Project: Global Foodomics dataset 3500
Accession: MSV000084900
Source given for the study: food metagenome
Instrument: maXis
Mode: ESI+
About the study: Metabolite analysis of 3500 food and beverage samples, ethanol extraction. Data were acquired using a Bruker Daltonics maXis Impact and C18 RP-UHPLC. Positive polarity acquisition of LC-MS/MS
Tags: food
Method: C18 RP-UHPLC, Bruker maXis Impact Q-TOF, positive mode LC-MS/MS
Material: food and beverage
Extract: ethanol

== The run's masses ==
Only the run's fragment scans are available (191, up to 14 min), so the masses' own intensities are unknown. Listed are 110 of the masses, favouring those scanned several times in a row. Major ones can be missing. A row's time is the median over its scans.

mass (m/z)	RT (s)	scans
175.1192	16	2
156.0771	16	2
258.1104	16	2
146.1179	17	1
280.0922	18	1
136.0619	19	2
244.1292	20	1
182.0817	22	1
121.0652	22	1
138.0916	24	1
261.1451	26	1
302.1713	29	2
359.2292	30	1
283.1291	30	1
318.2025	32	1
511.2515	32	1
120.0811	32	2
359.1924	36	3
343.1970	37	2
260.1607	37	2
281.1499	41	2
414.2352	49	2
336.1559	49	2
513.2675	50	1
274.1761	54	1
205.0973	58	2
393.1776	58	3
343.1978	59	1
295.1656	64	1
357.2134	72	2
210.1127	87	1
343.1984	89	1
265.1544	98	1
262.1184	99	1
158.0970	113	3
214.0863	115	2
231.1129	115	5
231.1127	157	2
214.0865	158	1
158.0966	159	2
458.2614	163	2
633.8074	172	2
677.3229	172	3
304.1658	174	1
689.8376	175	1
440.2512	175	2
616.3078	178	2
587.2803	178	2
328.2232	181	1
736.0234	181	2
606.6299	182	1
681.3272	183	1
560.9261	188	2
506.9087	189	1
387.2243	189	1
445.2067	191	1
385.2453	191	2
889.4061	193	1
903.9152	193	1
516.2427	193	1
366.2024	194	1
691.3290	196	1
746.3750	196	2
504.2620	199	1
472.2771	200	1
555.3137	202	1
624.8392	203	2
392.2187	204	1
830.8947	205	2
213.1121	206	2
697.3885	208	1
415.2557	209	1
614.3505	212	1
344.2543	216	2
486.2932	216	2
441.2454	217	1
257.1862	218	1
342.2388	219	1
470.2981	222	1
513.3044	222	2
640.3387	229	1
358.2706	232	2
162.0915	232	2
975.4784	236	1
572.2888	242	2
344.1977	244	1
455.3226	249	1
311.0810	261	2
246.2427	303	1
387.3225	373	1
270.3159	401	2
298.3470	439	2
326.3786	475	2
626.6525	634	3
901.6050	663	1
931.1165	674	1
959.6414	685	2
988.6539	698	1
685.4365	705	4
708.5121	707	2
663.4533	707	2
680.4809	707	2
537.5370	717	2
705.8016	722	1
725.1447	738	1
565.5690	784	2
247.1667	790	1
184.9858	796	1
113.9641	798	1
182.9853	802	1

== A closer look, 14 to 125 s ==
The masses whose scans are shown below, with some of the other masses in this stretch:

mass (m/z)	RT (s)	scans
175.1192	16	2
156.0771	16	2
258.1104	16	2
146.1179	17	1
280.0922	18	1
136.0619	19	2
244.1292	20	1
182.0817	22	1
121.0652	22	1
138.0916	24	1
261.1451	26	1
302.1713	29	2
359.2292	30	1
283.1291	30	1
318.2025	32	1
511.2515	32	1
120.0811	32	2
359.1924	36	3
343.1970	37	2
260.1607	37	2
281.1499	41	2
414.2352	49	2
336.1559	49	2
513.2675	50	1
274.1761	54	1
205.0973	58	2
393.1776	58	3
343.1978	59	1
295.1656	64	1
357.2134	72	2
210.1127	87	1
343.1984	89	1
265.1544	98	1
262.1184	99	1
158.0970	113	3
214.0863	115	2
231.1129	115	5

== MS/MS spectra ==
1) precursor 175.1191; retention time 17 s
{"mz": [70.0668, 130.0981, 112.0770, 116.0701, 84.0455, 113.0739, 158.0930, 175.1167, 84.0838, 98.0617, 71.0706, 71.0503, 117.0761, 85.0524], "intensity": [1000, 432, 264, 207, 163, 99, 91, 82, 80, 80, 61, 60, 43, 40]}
Composition C6H15N4O2+; not identified further. This scan alone may not settle the call.

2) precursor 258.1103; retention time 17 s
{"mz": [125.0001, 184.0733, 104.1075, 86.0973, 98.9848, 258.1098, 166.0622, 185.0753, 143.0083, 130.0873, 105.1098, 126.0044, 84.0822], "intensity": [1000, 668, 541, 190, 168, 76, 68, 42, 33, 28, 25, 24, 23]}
The precursor loses C3H6O2 (methyl acetate or propionic acid) to 184.0733. Characteristic ions: 184.0733 phosphocholine head group. Glycero-3-phosphocholine, C8H20NO6P, [M+H]+, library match (level 2). SMILES C(O)(CO)COP(=O)([O-])OCC[N+](C)(C)C No standard was run, so an isomer is possible.

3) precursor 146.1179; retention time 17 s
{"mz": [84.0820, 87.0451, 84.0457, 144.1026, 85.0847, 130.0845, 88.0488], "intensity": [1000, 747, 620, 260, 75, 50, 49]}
Composition C7H16NO2+; not identified further. This scan alone may not settle the call.

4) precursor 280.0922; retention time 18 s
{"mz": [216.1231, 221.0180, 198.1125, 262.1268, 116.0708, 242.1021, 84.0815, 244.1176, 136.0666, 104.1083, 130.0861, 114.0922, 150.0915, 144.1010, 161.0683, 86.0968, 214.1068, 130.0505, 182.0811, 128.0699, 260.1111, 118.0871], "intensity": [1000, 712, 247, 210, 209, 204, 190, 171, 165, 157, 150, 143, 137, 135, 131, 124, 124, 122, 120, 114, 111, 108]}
Comes out with scan 2, and together they fit one molecule, C8H20NO6P, as [M+H]+ there and [M+Na]+ here. So this ion is probably C8H20NNaO6P+.

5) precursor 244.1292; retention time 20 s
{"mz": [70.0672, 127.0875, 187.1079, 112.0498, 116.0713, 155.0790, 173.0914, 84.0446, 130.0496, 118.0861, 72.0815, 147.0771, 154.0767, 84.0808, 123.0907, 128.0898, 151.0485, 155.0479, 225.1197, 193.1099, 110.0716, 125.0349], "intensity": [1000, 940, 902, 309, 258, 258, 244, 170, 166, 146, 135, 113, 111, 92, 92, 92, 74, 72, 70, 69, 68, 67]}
Fragment formulas: 187.1079 C8H15N2O3+, 127.0875 C6H11N2O+, 116.0713 C5H10NO2+, 112.0498 C4H6N3O+. C10H18N3O4+; most likely C10H17N3O4 as [M+H]+. No structure assigned.

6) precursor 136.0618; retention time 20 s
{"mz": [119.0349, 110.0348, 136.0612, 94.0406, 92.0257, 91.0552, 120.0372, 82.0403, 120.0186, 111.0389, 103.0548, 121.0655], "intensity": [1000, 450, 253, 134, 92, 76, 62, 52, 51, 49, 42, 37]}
Composition C5H6N5+; not identified further. Class: Imidazopyrimidines. This scan alone may not settle the call.

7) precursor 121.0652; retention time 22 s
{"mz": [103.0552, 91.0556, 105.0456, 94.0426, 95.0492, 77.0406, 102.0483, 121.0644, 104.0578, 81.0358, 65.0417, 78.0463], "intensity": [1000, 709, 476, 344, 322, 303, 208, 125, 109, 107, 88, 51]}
Best ion formula, uncertain: C8H9O+. Another ion of the same compound would help confirm this.

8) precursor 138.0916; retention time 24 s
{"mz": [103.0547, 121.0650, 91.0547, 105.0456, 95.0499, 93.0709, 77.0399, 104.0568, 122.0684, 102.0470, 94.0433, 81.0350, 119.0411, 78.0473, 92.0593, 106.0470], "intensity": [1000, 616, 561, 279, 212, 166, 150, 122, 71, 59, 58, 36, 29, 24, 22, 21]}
Fragments: 121.0650 C8H9O+, 103.0547 C8H7+. C8H11NO, seen as [M+H]+. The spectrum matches Tyramine, NCCc1ccc(O)cc1 (MSI level 2). Ambiguous: m-Tyramine (NCCc1cccc(O)c1) fits too.

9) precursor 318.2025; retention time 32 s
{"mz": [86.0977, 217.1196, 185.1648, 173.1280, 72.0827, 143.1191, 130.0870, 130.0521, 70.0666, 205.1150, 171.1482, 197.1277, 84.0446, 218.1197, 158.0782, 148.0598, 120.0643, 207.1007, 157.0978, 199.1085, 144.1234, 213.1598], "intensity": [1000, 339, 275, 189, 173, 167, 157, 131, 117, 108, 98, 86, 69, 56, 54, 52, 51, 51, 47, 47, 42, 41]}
Peaks explained: 217.1196 C9H17N2O4+, 197.1277 C10H17N2O2+, 185.1648 C10H21N2O+, 173.1280 C8H17N2O2+, 143.1191 C7H15N2O+, 130.0870 C6H12NO2+. Best ion formula, uncertain: C14H28N3O5+.

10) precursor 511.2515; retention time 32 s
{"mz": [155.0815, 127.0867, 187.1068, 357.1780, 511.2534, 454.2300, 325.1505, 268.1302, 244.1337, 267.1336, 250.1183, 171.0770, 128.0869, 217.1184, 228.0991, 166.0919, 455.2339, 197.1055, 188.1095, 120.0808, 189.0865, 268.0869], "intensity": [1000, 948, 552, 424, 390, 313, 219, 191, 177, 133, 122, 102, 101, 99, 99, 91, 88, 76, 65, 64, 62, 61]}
Assigned ions: 155.0815 C7H11N2O2+, 127.0867 C6H11N2O+. Tentatively CC(NC(=O)C1CCCN1C(=O)CNC(=O)C1CC(O)CN1C(=O)C1CCCN1C(=O)CN)C(=O)O or a related isomer (C22H34N6O8, [M+H]+). Class: Polypeptides.

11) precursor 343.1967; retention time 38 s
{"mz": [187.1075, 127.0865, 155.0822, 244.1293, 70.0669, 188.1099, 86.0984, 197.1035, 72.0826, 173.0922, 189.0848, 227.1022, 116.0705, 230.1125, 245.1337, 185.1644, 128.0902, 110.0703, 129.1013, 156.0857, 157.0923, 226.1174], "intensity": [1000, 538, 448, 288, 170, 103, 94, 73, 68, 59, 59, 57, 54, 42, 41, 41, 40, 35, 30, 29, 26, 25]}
C15H27N4O5+; most likely C15H26N4O5 as [M+H]+. No structure assigned. Class: Polypeptides. This scan alone may not settle the call.
Ranked candidates for C15H26N4O5 [M+H]+: CC(NC(=O)C1CCCN1C(=O)CNC(=O)C(N)C(C)C)C(=O)O (in silico) (0.20) | other (0.80)

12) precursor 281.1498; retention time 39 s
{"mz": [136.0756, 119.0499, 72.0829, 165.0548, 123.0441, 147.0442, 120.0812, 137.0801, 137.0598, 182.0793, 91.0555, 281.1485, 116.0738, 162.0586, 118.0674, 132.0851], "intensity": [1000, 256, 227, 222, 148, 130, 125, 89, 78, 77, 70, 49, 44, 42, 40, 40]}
Fragments: 165.0548 C9H9O3+, 136.0756 C8H10NO+, 119.0499 C8H7O+. C14H21N2O4+; most likely C14H20N2O4 as [M+H]+. No structure assigned. Class: Carboxylic acids and derivatives.

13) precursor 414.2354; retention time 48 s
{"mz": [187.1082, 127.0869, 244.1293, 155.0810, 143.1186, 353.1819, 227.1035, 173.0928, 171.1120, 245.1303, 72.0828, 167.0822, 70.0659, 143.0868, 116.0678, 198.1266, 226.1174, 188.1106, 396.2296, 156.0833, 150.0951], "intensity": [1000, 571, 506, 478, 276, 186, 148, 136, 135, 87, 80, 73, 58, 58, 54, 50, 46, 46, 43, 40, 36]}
Likely CC(N)C(=O)NC(C(=O)NCC(=O)N1CCCC1C(=O)NC(C)C(=O)O)C(C)C or a close isomer (C18H31N5O6, [M+H]+). Class: Polypeptides.

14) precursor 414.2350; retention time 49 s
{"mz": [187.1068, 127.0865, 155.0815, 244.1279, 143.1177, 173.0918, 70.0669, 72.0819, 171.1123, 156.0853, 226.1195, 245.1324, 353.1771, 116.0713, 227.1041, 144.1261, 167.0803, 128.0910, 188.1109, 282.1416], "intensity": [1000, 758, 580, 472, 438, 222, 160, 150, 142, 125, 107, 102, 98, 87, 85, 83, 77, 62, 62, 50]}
Fragment formulas: 155.0815 C7H11N2O2+, 127.0865 C6H11N2O+. Likely CC(N)C(=O)NC(C(=O)NCC(=O)N1CCCC1C(=O)NC(C)C(=O)O)C(C)C or a close isomer (C18H31N5O6, [M+H]+). Class: Polypeptides.

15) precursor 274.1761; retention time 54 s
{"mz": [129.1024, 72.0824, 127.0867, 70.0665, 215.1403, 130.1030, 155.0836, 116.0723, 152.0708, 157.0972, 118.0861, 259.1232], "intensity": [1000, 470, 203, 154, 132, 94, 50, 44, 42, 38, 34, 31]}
C12H24N3O4+; most likely C12H23N3O4 as [M+H]+. No structure assigned. This scan alone may not settle the call.

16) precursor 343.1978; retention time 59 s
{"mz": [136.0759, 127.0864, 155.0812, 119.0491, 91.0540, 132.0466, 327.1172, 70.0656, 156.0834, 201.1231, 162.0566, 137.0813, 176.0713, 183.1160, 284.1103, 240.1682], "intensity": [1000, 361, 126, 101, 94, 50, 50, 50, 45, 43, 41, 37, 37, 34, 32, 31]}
C15H27N4O5+; most likely C15H26N4O5 as [M+H]+. No structure assigned. This scan alone may not settle the call.

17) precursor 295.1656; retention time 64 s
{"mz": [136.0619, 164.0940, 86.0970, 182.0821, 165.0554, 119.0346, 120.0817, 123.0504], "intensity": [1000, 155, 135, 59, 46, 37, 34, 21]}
Composition C15H23N2O4+; not identified further. This scan alone may not settle the call.

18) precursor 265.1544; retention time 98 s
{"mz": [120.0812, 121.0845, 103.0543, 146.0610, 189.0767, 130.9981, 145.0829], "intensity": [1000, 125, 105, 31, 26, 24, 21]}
Fragments: 120.0812 C8H10N+, 103.0543 C8H7+. Likely Phenylalanylvaline, CC(C)C(NC(=O)C(N)Cc1ccccc1)C(=O)O or a close isomer (C14H20N2O3, [M+H]+). Class: Carboxylic acids and derivatives.

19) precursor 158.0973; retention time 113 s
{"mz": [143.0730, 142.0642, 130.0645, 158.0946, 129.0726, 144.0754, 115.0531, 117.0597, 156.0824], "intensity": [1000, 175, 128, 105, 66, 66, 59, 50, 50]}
Best ion formula, uncertain: C11H12N+. This scan alone may not settle the call.
Ranked candidates for C11H11N [M+H]+: 2,6-Dimethylquinoline, Cc1ccc2nc(C)ccc2c1 (0.19) | other (0.81)

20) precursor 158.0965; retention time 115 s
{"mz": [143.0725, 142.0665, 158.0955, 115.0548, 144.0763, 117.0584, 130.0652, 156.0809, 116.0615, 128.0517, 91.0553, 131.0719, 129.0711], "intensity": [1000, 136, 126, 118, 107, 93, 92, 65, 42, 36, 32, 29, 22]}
Fragments: 130.0652 C9H8N+, 115.0548 C9H7+. Composition C11H12N+; not identified further. Possibly formed in the source.

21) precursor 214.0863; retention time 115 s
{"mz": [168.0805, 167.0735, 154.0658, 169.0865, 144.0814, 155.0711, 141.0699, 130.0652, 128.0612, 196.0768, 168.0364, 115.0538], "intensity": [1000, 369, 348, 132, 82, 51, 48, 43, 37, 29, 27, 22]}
Peaks explained: 168.0805 C12H10N+, 154.0658 C11H8N+, 144.0814 C10H10N+, 141.0699 C11H9+, 130.0652 C9H8N+. C13H12NO2+; most likely C13H11NO2 as [M+H]+. No structure assigned.
Ranked candidates for C13H11NO2 [M+H]+: 5-(1H-indol-3-yl)penta-2,4-dienoic acid, O=C(O)C=CC=Cc1c[nH]c2ccccc12 (0.05) | 2-(3H-pyrrolo[1,2-a]indol-3-yl)acetic acid, O=C(O)CC1C=Cn2c1cc1ccccc12 (0.05) | other (0.90)

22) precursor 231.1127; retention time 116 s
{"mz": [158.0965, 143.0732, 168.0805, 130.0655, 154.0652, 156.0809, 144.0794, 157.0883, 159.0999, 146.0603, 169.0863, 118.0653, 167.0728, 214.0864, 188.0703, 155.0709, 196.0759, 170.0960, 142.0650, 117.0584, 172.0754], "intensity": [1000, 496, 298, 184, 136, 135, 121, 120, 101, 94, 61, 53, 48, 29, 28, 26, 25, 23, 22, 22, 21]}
Fragment formulas: 168.0805 C12H10N+, 158.0965 C11H12N+. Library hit: Tetrahydroharman-3-carboxylic acid; C13H14N2O2; [M+H]+; CC1NC(C(=O)O)Cc2c1[nH]c1ccccc21. (Harmala alkaloids)

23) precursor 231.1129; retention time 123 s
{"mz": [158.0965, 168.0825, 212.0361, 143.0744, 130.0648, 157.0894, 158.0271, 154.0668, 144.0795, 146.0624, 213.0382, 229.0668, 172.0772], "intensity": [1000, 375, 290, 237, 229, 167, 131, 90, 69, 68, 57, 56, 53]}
[M+H]+ of C13H14N2O2, probably Tetrahydroharman-3-carboxylic acid, CC1NC(C(=O)O)Cc2c1[nH]c1ccccc21. This scan alone may not settle the call.
Ranked candidates for C13H14N2O2 [M+H]+: Tetrahydroharman-3-carboxylic acid, CC1NC(C(=O)O)Cc2c1[nH]c1ccccc21 (0.79) | other (0.21)

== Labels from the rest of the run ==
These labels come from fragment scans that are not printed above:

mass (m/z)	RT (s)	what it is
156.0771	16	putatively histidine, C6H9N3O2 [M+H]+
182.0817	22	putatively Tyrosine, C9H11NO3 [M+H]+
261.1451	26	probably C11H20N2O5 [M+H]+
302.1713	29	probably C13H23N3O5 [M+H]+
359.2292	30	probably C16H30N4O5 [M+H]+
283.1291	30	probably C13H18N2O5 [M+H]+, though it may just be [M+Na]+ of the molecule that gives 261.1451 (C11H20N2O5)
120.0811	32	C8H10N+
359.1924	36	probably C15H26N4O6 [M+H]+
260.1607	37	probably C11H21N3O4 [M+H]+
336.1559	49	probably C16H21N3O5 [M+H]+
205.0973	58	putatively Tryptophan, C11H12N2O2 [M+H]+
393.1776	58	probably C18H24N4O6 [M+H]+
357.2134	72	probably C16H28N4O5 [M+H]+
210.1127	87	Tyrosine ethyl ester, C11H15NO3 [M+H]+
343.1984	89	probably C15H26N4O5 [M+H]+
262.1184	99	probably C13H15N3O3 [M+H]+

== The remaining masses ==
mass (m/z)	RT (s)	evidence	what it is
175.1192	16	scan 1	probably C6H15N4O2+
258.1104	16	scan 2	putatively Glycero-3-phosphocholine, C8H20NO6P [M+H]+
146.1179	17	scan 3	probably C7H16NO2+
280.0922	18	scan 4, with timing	probably [M+Na]+ of the molecule that gives 258.1104 (putatively Glycero-3-phosphocholine)
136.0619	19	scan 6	probably C5H6N5+
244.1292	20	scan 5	probably C10H17N3O4 [M+H]+
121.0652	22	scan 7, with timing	probably [M+H-NH3]+ of the molecule that gives 138.0916 (putatively Tyramine or an isomer)
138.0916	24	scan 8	putatively Tyramine or an isomer, C8H11NO [M+H]+
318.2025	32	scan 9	tentatively C14H28N3O5+
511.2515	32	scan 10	tentatively CC(NC(=O)C1CCCN1C(=O)CNC(=O)C1CC(O)CN1C(=O)C1CCCN1C(=O)CN)C(=O)O or an isomer, C22H34N6O8 [M+H]+
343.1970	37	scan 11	probably C15H26N4O5 [M+H]+
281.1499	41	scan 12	probably C14H20N2O4 [M+H]+
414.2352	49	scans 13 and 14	likely CC(N)C(=O)NC(C(=O)NCC(=O)N1CCCC1C(=O)NC(C)C(=O)O)C(C)C or an isomer, C18H31N5O6 [M+H]+
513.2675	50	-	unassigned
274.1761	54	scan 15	probably C12H23N3O4 [M+H]+
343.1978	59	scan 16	probably C15H26N4O5 [M+H]+
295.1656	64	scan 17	probably C15H23N2O4+
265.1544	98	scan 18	likely Phenylalanylvaline or an isomer, C14H20N2O3 [M+H]+
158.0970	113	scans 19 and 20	tentatively C11H12N+
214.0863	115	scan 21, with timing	probably [M+H-NH3]+ of the molecule that gives 231.1129 (putatively Tetrahydroharman-3-carboxylic acid)
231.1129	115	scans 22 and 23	putatively Tetrahydroharman-3-carboxylic acid, C13H14N2O2 [M+H]+

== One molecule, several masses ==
- At 16 s, 2 masses probably come from one molecule, putatively Glycero-3-phosphocholine (C8H20NO6P): 258.1104 [M+H]+ and 280.0922 [M+Na]+.
- At 24 s, 2 masses probably come from one molecule, putatively Tyramine or an isomer (C8H11NO): 138.0916 [M+H]+ and 121.0652 [M+H-NH3]+.
- At 115 s, 2 masses probably come from one molecule, putatively Tetrahydroharman-3-carboxylic acid (C13H14N2O2): 231.1129 [M+H]+ and 214.0863 [M+H-NH3]+.